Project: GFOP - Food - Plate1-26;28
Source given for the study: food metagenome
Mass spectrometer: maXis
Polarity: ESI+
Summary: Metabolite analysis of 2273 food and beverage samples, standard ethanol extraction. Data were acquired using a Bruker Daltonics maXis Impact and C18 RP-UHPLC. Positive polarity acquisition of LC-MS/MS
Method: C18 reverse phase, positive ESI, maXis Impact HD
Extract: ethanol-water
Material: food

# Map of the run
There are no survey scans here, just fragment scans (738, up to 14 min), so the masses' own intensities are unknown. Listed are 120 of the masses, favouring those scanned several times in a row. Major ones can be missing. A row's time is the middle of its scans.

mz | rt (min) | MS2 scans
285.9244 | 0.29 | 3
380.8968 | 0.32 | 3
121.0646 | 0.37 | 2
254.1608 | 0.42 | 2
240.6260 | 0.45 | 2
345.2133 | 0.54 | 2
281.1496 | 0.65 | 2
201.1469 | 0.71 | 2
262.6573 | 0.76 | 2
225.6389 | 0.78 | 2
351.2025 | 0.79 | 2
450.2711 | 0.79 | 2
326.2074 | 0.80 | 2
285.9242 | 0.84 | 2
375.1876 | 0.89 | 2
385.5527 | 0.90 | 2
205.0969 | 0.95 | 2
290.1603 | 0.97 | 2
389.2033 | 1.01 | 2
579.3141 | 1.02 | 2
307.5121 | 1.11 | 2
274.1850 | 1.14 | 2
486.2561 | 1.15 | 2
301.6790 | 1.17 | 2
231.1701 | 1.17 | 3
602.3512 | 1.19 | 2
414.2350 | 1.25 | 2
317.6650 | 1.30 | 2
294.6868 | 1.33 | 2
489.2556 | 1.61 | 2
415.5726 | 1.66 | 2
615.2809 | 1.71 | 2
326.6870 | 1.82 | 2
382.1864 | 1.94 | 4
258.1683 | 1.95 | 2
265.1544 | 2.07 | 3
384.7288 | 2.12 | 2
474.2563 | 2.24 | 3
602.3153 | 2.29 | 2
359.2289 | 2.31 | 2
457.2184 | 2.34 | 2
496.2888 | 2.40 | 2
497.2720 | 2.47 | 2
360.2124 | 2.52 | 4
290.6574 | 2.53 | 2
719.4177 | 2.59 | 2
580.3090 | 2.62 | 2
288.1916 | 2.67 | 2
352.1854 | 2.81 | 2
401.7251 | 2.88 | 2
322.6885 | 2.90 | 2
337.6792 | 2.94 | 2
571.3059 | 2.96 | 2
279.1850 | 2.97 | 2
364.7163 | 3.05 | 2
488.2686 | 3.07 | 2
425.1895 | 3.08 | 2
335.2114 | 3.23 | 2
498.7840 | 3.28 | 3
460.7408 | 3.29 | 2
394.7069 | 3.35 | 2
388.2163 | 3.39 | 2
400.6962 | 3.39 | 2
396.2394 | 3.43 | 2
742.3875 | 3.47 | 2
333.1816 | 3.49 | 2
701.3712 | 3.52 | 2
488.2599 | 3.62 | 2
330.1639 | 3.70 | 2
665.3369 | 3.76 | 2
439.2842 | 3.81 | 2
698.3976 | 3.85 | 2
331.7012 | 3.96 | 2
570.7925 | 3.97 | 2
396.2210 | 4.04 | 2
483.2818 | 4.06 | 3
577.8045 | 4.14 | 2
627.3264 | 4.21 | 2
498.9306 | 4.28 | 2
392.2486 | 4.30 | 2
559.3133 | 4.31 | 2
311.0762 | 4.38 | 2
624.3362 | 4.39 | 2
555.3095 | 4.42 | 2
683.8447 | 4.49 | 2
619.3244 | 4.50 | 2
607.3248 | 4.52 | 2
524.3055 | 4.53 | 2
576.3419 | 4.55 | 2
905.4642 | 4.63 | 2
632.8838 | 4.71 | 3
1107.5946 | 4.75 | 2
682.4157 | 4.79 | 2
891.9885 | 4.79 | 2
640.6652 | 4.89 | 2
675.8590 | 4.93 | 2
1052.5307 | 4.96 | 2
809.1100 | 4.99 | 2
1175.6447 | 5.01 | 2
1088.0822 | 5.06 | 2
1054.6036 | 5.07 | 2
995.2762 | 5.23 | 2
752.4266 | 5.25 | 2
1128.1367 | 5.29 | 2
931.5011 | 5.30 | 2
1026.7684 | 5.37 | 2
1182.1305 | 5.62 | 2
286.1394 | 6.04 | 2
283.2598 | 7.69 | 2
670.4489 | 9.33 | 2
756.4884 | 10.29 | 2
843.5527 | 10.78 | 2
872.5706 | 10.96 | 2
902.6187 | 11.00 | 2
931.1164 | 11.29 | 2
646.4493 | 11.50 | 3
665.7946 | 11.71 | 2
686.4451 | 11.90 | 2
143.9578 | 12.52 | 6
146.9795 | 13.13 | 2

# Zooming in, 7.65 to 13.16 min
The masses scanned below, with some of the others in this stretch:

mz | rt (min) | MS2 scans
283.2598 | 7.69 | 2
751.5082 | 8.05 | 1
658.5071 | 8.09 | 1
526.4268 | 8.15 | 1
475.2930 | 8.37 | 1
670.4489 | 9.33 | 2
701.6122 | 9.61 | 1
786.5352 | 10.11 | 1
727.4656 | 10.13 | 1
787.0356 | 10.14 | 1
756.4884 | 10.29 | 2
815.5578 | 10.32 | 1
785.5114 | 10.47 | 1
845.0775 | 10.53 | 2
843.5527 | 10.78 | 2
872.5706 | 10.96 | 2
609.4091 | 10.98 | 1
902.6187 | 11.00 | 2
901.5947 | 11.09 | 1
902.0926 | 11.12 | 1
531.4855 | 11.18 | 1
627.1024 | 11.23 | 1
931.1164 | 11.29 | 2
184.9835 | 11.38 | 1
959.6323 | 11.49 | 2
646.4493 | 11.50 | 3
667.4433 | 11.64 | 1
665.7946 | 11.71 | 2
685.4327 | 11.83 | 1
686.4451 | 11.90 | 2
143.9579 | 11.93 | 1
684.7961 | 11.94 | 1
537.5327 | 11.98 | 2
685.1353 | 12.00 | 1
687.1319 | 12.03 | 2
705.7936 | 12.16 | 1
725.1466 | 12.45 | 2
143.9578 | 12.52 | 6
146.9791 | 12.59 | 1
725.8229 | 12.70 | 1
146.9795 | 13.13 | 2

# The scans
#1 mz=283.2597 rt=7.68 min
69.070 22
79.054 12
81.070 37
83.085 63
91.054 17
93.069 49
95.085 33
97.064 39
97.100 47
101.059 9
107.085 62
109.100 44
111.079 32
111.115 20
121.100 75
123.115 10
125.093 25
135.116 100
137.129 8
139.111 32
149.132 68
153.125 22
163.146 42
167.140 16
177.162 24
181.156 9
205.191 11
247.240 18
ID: By mass alone: 83.085 C6H11+, 81.070 C6H9+, 79.054 C6H7+, 69.070 C5H9+.

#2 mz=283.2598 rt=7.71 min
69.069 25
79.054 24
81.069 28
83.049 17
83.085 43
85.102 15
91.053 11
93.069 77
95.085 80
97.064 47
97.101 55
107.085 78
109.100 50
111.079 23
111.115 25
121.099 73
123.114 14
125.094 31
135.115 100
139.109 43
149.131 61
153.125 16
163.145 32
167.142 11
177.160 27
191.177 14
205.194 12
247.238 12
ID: Neutral losses: 2 H2O to 247.238. By mass alone: 83.085 C6H11+, 79.054 C6H7+, 69.069 C5H9+.

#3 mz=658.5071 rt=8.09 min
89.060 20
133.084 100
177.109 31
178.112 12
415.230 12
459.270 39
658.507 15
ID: Best ion formula, uncertain: C33H72NO11+. A better scan would help confirm this. Much of the strong signal is not assigned to this ion.

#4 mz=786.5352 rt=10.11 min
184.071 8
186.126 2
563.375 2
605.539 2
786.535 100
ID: Best ion formula, uncertain: C44H78NNaO7P+. Another ion of the same compound would help confirm this.

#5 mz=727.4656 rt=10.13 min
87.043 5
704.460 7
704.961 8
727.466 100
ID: Best ion formula, uncertain: C38H73KO8P+. Another ion of the same compound would help confirm this.

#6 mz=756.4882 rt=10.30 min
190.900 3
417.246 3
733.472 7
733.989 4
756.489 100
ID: Best ion formula, uncertain: C40H70NO12+.

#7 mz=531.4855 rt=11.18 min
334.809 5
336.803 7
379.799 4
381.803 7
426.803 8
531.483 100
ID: Composition C32H64N2NaO2+; not identified further. Another ion of the same compound would help confirm this.

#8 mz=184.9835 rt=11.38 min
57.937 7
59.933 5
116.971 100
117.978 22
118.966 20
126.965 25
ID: Reads as inorganic or metal-containing ion.

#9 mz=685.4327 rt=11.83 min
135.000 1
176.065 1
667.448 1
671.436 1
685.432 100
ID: Best ion formula, uncertain: C42H63NaO4P+. Another ion of the same compound would help confirm this.

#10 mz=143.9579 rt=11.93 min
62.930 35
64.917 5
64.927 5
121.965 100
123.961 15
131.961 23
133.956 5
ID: Reads as inorganic or metal-containing ion.

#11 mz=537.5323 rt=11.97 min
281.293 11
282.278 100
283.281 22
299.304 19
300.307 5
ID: Tentatively N-[2-(hexadecanoylamino)ethyl]hexadecanamide, CCCCCCCCCCCCCCCC(=O)NCCNC(=O)CCCCCCCCCCCCCCC or a related isomer (C34H68N2O2, [M+H]+). Likely class: Fatty Acyls.

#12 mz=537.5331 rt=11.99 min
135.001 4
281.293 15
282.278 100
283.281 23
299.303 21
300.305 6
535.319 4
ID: Tentatively N-[2-(hexadecanoylamino)ethyl]hexadecanamide, CCCCCCCCCCCCCCCC(=O)NCCNC(=O)CCCCCCCCCCCCCCC or a related isomer (C34H68N2O2, [M+H]+). A better scan would help confirm this.

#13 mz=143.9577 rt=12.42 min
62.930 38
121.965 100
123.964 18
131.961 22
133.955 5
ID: Reads as inorganic or metal-containing ion.

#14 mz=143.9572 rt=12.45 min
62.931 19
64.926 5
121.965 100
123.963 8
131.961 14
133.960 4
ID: Reads as inorganic or metal-containing ion.

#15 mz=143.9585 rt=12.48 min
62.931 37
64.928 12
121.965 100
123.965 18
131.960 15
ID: Reads as inorganic or metal-containing ion.

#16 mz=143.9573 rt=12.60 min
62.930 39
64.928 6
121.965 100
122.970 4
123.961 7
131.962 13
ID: Reads as inorganic or metal-containing ion.

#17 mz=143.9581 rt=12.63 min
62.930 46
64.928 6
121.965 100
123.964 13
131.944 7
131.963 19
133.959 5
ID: Reads as inorganic or metal-containing ion.

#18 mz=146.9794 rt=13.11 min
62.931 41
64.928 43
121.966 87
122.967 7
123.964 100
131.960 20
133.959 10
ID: Reads as inorganic or metal-containing ion.

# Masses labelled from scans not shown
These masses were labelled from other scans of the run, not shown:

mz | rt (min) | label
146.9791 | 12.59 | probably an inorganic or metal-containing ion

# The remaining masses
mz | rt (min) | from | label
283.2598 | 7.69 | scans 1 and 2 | unknown
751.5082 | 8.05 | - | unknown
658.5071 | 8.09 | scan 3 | tentatively C33H72NO11+ (the spectrum may be mixed)
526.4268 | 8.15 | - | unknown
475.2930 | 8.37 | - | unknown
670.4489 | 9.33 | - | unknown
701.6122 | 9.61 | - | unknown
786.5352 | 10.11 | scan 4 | tentatively C44H78NNaO7P+
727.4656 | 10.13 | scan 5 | tentatively C38H73KO8P+
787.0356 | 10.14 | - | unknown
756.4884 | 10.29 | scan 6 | tentatively C40H70NO12+
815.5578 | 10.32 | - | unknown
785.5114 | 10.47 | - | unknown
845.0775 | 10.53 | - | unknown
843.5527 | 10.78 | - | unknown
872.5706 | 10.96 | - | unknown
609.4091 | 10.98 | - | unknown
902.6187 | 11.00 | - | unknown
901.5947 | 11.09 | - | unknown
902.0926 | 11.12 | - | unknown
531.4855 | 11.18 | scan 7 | probably C32H64N2NaO2+
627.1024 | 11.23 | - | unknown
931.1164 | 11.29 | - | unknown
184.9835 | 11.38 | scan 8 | probably an inorganic or metal-containing ion
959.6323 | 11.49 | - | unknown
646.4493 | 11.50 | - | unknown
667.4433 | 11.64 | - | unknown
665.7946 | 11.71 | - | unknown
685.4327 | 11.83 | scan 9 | tentatively C42H63NaO4P+
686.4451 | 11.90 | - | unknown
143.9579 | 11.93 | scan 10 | probably an inorganic or metal-containing ion
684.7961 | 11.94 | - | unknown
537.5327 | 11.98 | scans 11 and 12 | tentatively N-[2-(hexadecanoylamino)ethyl]hexadecanamide or an isomer, C34H68N2O2 [M+H]+, usually a lab contaminant
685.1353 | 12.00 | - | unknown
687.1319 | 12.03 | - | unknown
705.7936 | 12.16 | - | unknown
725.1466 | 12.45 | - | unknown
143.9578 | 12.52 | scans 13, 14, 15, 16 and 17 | probably an inorganic or metal-containing ion
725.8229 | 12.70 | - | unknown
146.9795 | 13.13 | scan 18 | probably an inorganic or metal-containing ion